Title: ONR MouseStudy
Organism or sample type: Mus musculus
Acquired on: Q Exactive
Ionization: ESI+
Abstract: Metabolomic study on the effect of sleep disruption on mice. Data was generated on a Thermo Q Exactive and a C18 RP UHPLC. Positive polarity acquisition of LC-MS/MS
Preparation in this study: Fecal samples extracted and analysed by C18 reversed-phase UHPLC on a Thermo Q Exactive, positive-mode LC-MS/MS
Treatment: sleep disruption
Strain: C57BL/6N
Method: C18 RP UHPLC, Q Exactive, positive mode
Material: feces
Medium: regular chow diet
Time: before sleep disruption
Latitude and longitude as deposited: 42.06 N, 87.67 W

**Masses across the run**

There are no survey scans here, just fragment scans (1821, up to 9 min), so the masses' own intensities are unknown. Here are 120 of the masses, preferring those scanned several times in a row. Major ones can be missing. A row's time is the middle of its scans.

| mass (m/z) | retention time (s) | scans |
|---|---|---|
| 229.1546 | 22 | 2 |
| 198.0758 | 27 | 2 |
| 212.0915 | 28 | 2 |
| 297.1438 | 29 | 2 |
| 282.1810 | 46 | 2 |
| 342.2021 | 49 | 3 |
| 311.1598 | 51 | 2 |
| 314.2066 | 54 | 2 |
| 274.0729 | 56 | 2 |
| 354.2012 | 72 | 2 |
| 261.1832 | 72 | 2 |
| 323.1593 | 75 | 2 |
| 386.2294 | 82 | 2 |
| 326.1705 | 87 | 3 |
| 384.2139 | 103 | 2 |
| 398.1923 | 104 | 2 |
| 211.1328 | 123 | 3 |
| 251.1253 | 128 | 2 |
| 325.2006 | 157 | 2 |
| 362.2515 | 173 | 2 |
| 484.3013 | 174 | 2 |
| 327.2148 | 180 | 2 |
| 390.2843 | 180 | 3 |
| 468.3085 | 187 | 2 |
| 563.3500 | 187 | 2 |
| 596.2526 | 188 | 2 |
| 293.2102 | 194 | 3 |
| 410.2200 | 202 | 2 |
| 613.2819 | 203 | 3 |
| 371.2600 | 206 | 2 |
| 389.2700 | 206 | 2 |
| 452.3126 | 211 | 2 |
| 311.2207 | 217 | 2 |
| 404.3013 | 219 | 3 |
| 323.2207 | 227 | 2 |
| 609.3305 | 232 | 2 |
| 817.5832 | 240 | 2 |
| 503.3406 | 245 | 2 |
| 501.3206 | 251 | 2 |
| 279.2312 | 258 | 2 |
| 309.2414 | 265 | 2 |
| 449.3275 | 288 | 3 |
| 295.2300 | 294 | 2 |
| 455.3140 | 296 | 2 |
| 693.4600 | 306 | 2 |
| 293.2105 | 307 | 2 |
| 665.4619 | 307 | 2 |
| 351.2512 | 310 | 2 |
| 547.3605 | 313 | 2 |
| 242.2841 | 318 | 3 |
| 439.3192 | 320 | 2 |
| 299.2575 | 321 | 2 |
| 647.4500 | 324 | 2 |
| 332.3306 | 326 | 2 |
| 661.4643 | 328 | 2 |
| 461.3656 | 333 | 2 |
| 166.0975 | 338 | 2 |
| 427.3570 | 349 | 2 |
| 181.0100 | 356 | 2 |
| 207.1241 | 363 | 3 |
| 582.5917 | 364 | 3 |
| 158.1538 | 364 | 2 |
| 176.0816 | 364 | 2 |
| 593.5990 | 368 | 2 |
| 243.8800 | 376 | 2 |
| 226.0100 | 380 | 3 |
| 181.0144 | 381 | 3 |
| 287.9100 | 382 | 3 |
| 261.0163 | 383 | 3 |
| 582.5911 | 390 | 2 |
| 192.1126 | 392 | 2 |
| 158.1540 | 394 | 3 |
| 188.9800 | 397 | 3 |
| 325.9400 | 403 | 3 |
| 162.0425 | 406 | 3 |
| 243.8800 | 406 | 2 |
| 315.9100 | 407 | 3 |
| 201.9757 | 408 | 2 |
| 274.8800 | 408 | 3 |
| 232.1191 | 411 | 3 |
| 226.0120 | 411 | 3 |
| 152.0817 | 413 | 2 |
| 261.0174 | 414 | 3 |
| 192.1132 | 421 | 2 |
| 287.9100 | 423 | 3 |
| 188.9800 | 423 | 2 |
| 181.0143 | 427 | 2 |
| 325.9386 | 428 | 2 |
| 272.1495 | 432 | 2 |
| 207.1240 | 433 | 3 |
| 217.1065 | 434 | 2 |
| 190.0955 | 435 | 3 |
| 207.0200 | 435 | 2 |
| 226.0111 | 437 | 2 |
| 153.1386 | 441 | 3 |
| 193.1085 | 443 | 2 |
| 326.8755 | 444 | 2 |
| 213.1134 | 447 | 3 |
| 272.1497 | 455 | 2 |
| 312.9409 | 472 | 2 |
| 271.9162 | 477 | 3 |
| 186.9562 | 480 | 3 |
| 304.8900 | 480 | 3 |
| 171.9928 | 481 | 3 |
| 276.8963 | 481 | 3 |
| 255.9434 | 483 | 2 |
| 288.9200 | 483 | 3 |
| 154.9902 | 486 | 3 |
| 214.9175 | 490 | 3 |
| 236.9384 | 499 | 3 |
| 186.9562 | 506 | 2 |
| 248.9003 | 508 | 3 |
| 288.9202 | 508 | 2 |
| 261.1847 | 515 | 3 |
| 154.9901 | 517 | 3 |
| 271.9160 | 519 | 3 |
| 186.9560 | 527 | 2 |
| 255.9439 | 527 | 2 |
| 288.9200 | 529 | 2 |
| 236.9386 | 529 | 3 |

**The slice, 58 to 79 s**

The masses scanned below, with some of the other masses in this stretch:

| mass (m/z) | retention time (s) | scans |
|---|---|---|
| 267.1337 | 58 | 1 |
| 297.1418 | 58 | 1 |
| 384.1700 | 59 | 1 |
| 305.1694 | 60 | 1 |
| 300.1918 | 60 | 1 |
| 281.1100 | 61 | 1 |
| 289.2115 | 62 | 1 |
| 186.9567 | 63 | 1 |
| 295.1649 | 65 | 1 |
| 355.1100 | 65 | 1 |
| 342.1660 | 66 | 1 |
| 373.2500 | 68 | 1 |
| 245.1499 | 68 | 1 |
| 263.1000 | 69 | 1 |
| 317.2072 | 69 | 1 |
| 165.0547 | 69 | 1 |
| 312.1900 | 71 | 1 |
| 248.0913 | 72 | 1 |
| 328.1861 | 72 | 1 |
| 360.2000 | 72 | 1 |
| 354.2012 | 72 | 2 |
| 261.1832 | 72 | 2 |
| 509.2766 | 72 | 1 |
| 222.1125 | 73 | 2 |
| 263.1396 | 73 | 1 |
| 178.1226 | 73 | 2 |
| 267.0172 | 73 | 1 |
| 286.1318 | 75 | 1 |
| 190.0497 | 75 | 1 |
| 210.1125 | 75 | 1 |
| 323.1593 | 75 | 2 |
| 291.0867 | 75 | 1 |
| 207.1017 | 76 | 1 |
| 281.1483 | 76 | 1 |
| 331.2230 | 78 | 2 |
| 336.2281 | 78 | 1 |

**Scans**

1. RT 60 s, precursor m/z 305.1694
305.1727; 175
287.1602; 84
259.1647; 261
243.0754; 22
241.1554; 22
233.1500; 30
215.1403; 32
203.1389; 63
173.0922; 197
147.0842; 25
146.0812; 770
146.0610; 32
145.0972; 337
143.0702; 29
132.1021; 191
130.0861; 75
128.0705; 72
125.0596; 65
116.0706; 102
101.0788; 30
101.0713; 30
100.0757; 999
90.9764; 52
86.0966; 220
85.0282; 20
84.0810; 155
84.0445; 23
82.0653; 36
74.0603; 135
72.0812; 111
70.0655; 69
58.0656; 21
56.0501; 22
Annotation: Likely formula C13H24N2O6 ([M+H]+, ion C13H25N2O6+). (p = 0.98). Class: Carboxylic acids and derivatives.
Annotated peaks: 305.1727 C13H25N2O6+ precursor; 287.1602 C13H23N2O5+; 259.1647 C12H23N2O4+; 203.1389 C9H19N2O3+; 173.0922 C7H13N2O3+; 146.0812 C6H12NO3+; 145.0972 C6H13N2O2+; 132.1021 C6H14NO2+; 130.0861 C6H12NO2+; 128.0705 C6H10NO2+; 125.0596 C7H9O2+; 116.0706 C5H10NO2+; 100.0757 C5H10NO+; 86.0966 C5H12N+; 84.0810 C5H10N+; 74.0603 C3H8NO+; 72.0812 C4H10N+; 70.0655 C4H8N+
Ranked candidates for C13H24N2O6 [M+H]+: CCC(C)C(NC(=O)C(NC(C)C(=O)O)C(C)O)C(=O)O (in silico) (0.05); CCC(C)C(NC(=O)C(C)NC(C(=O)O)C(C)O)C(=O)O (in silico) (0.05); none of these (0.90)

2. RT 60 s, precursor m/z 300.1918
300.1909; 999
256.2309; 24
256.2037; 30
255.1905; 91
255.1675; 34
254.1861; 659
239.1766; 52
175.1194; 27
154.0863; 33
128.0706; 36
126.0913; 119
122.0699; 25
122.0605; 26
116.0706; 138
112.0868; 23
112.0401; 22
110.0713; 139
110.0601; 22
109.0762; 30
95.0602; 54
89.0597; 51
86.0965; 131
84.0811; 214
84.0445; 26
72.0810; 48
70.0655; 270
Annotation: Likely formula C14H25N3O4 ([M+H]+, ion C14H26N3O4+). (p = 0.94).
Annotated peaks: 300.1909 C14H26N3O4+ precursor; 256.2037 C13H26N3O2+; 254.1861 C13H24N3O2+; 239.1766 C13H23N2O2+; 154.0863 C8H12NO2+; 128.0706 C6H10NO2+; 126.0913 C7H12NO+; 116.0706 C5H10NO2+; 110.0713 C5H8N3+; 109.0762 C6H9N2+; 95.0602 C5H7N2+; 86.0965 C5H12N+; 84.0811 C5H10N+; 72.0810 C4H10N+; 70.0655 C4H8N+

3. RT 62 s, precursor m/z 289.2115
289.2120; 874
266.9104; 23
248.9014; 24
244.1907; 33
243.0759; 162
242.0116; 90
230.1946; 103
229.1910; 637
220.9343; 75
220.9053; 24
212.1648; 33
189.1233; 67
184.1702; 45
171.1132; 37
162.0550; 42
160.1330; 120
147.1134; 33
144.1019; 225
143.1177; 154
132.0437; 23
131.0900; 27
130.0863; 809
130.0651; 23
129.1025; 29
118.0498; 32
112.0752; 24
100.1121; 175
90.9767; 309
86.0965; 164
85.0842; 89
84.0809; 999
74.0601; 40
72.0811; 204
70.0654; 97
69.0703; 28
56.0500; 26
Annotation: Likely formula C14H28N2O4 ([M+H]+, ion C14H29N2O4+). (p = 0.95).
Annotated peaks: 289.2120 C14H29N2O4+ precursor; 229.1910 C12H25N2O2+; 189.1233 C8H17N2O3+; 184.1702 C11H22NO+; 160.1330 C8H18NO2+; 144.1019 C7H14NO2+; 143.1177 C7H15N2O+; 130.0863 C6H12NO2+; 100.1121 C6H14N+; 86.0965 C5H12N+; 84.0809 C5H10N+; 72.0811 C4H10N+; 70.0654 C4H8N+

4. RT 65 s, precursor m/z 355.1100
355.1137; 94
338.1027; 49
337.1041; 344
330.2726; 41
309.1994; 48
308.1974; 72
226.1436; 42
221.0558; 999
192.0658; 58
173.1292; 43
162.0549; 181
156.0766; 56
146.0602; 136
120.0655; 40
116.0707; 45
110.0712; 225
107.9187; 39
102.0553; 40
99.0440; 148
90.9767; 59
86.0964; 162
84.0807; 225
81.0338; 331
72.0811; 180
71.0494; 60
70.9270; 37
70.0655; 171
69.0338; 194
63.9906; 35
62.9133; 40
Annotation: Fragments with one fitting formula: 86.0964 C5H12N+, 84.0807 C5H10N+, 72.0811 C4H10N+, 70.0655 C4H8N+. Often a marker: 86.0964 (leucine or isoleucine immonium), 84.0807 (lysine or pipecolate immonium), 70.0655 (proline immonium); isomers are possible. Formula: undetermined. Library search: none.

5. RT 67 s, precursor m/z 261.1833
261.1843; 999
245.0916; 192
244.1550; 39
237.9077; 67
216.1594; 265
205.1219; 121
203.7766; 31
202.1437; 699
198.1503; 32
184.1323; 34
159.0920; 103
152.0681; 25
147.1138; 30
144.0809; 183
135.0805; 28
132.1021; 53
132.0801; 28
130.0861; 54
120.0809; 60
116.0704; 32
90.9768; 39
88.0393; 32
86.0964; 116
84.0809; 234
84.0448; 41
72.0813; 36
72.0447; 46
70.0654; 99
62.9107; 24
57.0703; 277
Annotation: Mass differences fit C4H8 to 205.1219. Fragments with one fitting formula: 86.0964 C5H12N+, 84.0809 C5H10N+, 72.0813 C4H10N+, 70.0654 C4H8N+, 57.0703 C4H9+. Often a marker: 86.0964 (leucine or isoleucine immonium), 84.0809 (lysine or pipecolate immonium); isomers are possible. Formula: undetermined. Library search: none.

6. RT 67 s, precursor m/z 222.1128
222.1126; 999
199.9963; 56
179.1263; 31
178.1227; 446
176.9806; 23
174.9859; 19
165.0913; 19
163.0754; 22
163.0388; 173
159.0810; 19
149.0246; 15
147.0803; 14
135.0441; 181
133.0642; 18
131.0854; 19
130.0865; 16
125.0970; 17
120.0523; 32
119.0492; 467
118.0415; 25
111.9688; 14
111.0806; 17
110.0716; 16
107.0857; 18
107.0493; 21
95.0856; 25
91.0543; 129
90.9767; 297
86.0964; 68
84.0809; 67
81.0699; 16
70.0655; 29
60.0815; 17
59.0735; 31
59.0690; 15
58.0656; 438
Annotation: Composition C12H16NO3+; not identified further. (p = 1.00).
Annotated peaks: 222.1126 C12H16NO3+ precursor; 178.1227 C11H16NO+; 165.0913 C10H13O2+; 163.0754 C10H11O2+; 163.0388 C9H7O3+; 159.0810 C11H11O+; 135.0441 C8H7O2+; 131.0854 C10H11+; 119.0492 C8H7O+; 107.0493 C7H7O+; 95.0856 C7H11+; 91.0543 C7H7+; 86.0964 C5H12N+; 84.0809 C5H10N+; 70.0655 C4H8N+; 58.0656 C3H8N+
Ranked candidates for C12H16NO3 [M]+: C[N+](C)(C)CC(=O)c1ccc(C(=O)O)cc1 (in silico) (0.09); C[N+](C)(C)C(C(=O)O)C(=O)c1ccccc1 (in silico) (0.07); none of these (0.84)

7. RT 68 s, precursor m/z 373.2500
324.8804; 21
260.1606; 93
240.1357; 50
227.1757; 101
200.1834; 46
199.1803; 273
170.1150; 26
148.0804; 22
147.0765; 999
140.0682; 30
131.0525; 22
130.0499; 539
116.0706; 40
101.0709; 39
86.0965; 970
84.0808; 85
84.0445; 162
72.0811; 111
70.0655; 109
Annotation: Fragments with one fitting formula: 130.0499 C5H8NO3+, 86.0965 C5H12N+, 84.0808 C5H10N+, 84.0445 C4H6NO+, 72.0811 C4H10N+, 70.0655 C4H8N+. Often a marker: 86.0965 (leucine or isoleucine immonium), 84.0445 (glutamate or glutamine fragment); isomers are possible. Candidate ion formulas, none certain: C22H33N2O3+, score 0.11. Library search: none.

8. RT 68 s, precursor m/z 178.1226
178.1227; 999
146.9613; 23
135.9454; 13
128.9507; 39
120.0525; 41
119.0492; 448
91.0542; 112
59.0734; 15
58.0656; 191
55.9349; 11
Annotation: Composition C11H16NO+; not identified further. (p = 1.00).
Annotated peaks: 178.1227 C11H16NO+ precursor; 119.0492 C8H7O+; 91.0542 C7H7+; 58.0656 C3H8N+
Ranked candidates for C11H16NO [M]+: (3-formylphenyl)methyl-trimethylazanium, C[N+](C)(C)Cc1cccc(C=O)c1 (0.18); (2-formylphenyl)methyl-trimethylazanium, C[N+](C)(C)Cc1ccccc1C=O (0.18); trimethyl(phenacyl)azanium, C[N+](C)(C)CC(=O)c1ccccc1 (0.16); (4-formylphenyl)methyl-trimethylazanium, C[N+](C)(C)Cc1ccc(C=O)cc1 (0.04); none of these (0.44)

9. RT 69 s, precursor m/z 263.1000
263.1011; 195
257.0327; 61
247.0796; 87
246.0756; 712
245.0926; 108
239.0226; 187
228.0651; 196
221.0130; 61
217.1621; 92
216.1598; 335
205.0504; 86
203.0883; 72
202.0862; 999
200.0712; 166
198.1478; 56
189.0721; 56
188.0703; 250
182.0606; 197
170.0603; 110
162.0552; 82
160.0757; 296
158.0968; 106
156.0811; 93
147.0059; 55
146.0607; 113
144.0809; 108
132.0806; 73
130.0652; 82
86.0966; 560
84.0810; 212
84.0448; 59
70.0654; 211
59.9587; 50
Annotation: Fragments with one fitting formula: 132.0806 C9H10N+, 86.0966 C5H12N+, 84.0810 C5H10N+, 84.0448 C4H6NO+, 70.0654 C4H8N+. Often a marker: 86.0966 (leucine or isoleucine immonium), 84.0810 (lysine or pipecolate immonium), 70.0654 (proline immonium); isomers are possible. Formula: undetermined. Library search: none.

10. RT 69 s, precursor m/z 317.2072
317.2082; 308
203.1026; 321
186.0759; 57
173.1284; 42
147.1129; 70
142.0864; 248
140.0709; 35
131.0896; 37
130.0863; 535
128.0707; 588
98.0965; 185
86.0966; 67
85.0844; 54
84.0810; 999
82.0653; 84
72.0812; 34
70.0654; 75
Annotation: Likely formula C15H28N2O5 ([M+H]+, ion C15H29N2O5+). (p = 0.87). Class: Carboxylic acids and derivatives.
Annotated peaks: 317.2082 C15H29N2O5+ precursor; 203.1026 C8H15N2O4+; 186.0759 C8H12NO4+; 173.1284 C8H17N2O2+; 147.1129 C6H15N2O2+; 142.0864 C7H12NO2+; 130.0863 C6H12NO2+; 128.0707 C6H10NO2+; 98.0965 C6H12N+; 86.0966 C5H12N+; 84.0810 C5H10N+; 82.0653 C5H8N+; 70.0654 C4H8N+

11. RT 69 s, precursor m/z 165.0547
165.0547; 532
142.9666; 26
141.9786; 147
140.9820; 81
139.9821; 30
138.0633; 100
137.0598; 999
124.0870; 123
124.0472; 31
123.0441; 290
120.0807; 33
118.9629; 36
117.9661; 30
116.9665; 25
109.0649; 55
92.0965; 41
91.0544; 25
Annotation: Composition C9H9O3+; not identified further. (p = 1.00).
Annotated peaks: 165.0547 C9H9O3+ precursor; 137.0598 C8H9O2+; 123.0441 C7H7O2+; 109.0649 C7H9O+

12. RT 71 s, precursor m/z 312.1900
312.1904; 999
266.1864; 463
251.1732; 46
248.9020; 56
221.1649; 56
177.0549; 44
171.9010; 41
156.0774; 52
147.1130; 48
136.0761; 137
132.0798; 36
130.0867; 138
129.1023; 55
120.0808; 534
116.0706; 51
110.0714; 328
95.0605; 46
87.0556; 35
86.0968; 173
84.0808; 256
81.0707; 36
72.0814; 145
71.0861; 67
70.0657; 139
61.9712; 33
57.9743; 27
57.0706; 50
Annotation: Likely formula C15H25N3O4 ([M+H]+, ion C15H26N3O4+). (p = 0.90).
Annotated peaks: 312.1904 C15H26N3O4+ precursor; 266.1864 C14H24N3O2+; 221.1649 C13H21N2O+; 156.0774 C6H10N3O2+; 147.1130 C6H15N2O2+; 136.0761 C8H10NO+; 132.0798 C9H10N+; 130.0867 C6H12NO2+; 129.1023 C6H13N2O+; 120.0808 C8H10N+; 116.0706 C5H10NO2+; 110.0714 C5H8N3+; 95.0605 C5H7N2+; 87.0556 C3H7N2O+; 86.0968 C5H12N+; 84.0808 C5H10N+; 81.0707 C6H9+; 72.0814 C4H10N+; 71.0861 C5H11+; 70.0657 C4H8N+; 57.0706 C4H9+

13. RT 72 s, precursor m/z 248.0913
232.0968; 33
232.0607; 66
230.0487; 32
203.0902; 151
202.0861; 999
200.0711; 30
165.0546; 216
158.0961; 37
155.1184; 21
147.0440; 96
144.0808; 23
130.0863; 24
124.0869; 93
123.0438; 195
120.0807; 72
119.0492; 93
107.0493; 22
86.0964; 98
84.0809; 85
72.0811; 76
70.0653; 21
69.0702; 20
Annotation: Likely formula C13H13NO4 ([M+H]+, ion C13H14NO4+). (p = 0.84).
Annotated peaks: 232.0607 C12H10NO4+; 202.0861 C12H12NO2+; 165.0546 C9H9O3+; 147.0440 C9H7O2+; 123.0438 C7H7O2+; 120.0807 C8H10N+; 119.0492 C8H7O+; 84.0809 C5H10N+
Ranked candidates for C13H13NO4 [M+H]+: 2-(but-2-ynoylamino)-3-(4-hydroxyphenyl)propanoic acid, CC#CC(=O)NC(Cc1ccc(O)cc1)C(=O)O (0.40); none of these (0.60)

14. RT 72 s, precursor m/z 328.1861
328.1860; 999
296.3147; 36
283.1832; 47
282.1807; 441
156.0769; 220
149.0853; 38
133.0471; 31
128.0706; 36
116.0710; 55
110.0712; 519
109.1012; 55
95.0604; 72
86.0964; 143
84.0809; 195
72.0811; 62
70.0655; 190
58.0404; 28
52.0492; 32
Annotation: Likely formula C15H25N3O5 ([M+H]+, ion C15H26N3O5+). (p = 0.89). Class: Carboxylic acids and derivatives.
Annotated peaks: 328.1860 C15H26N3O5+ precursor; 282.1807 C14H24N3O3+; 156.0769 C6H10N3O2+; 128.0706 C6H10NO2+; 116.0710 C5H10NO2+; 110.0712 C5H8N3+; 109.1012 C8H13+; 95.0604 C5H7N2+; 86.0964 C5H12N+; 84.0809 C5H10N+; 72.0811 C4H10N+; 70.0655 C4H8N+
Ranked candidates for C15H25N3O5 [M+H]+: O=C(CCCCCCC(O)CO)NC(Cc1cnc[nH]1)C(=O)O (in silico) (0.11); none of these (0.89)

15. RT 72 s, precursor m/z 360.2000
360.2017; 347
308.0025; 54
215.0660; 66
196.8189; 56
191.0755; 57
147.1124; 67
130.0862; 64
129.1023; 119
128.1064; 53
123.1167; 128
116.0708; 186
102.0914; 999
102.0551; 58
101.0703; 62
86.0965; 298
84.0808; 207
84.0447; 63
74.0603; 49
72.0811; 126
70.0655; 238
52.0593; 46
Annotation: Likely formula C17H29NO7 ([M+H]+, ion C17H30NO7+). This scan alone may not settle the call. (p = 0.80).
Annotated peaks: 360.2017 C17H30NO7+ precursor; 130.0862 C6H12NO2+; 128.1064 C7H14NO+; 123.1167 C9H15+; 116.0708 C5H10NO2+; 102.0914 C5H12NO+; 102.0551 C4H8NO2+; 86.0965 C5H12N+; 84.0808 C5H10N+; 84.0447 C4H6NO+; 74.0603 C3H8NO+; 72.0811 C4H10N+; 70.0655 C4H8N+
Ranked candidates for C17H29NO7 [M+H]+: CC1(C)CC(OC(=O)CC(CC(=O)O)C(=O)O)CC(C)(C)N1CCO (in silico) (0.11); none of these (0.89)

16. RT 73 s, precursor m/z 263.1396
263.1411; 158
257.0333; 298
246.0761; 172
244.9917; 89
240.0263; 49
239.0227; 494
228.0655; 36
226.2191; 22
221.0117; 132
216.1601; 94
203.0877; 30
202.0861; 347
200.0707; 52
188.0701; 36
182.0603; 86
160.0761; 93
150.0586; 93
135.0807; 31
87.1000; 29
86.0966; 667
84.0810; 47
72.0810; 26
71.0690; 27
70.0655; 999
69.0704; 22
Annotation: Likely formula C14H18N2O3 ([M+H]+, ion C14H19N2O3+). (p = 0.73).
Annotated peaks: 263.1411 C14H19N2O3+ precursor; 202.0861 C12H12NO2+; 200.0707 C12H10NO2+; 182.0603 C12H8NO+; 160.0761 C10H10NO+; 86.0966 C5H12N+; 84.0810 C5H10N+; 70.0655 C4H8N+

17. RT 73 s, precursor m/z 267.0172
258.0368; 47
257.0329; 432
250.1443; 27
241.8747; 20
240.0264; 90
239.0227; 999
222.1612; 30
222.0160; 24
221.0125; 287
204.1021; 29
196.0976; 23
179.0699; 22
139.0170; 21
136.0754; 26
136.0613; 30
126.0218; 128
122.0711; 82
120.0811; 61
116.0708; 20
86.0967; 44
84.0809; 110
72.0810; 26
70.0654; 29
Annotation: Mass differences fit CO to 239.0227, CH2O2 to 221.0125. Formula: undetermined. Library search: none.

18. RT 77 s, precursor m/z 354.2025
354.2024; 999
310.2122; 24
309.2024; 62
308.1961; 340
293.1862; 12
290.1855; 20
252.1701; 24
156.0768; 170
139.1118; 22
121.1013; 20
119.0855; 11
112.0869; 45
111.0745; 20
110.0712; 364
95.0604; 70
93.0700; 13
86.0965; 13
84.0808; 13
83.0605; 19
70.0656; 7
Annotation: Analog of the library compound (CCCCCC(CC)NC(Cc1cnc[nH]1)C(=O)O); mass difference +86.0004, +C3H2O3. Likely C17H27N3O5, observed as [M+H]+. Treat the relationship as a lead only.
Annotated peaks: 354.2024 C17H28N3O5+ precursor; 310.2122 C16H28N3O3+; 308.1961 C16H26N3O3+; 156.0768 C6H10N3O2+; 112.0869 C5H10N3+; 110.0712 C5H8N3+; 95.0604 C5H7N2+; 83.0605 C4H7N2+

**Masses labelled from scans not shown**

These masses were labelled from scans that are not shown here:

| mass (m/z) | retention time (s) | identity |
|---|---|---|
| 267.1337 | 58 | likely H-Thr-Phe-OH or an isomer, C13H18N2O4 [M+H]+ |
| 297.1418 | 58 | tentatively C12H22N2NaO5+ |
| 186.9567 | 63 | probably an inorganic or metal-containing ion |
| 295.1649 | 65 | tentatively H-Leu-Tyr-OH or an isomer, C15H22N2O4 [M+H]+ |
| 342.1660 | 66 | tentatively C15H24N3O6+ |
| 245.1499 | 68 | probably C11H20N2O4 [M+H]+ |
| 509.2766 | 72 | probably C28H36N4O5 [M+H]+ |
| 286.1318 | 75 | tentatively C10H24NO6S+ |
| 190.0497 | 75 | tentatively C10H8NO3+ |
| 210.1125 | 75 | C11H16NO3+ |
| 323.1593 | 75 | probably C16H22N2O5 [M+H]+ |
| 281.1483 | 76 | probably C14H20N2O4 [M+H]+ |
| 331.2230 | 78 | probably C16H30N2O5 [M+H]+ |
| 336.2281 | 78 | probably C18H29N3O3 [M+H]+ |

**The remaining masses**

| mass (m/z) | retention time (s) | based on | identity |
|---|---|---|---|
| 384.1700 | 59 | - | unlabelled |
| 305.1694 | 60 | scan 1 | probably C13H24N2O6 [M+H]+ |
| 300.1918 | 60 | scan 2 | probably C14H25N3O4 [M+H]+ |
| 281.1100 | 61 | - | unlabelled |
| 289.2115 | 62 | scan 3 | probably C14H28N2O4 [M+H]+ |
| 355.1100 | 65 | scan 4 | unlabelled |
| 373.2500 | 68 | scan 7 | unlabelled |
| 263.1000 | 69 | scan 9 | unlabelled |
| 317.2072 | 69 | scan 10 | probably C15H28N2O5 [M+H]+ |
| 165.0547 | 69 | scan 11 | C9H9O3+ |
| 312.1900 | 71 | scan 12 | probably C15H25N3O4 [M+H]+ |
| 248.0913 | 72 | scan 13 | probably C13H13NO4 [M+H]+ |
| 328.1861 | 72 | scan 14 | probably C15H25N3O5 [M+H]+ |
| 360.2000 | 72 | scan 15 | probably C17H29NO7 [M+H]+ |
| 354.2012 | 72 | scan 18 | probably C17H27N3O5 [M+H]+ |
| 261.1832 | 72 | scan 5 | unlabelled |
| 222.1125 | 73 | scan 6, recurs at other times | C12H16NO3+ (perhaps background, or a peak's tail) |
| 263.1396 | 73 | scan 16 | probably C14H18N2O3 [M+H]+ |
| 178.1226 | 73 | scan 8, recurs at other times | C11H16NO+ (perhaps background, or a peak's tail) |
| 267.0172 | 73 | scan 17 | unlabelled |
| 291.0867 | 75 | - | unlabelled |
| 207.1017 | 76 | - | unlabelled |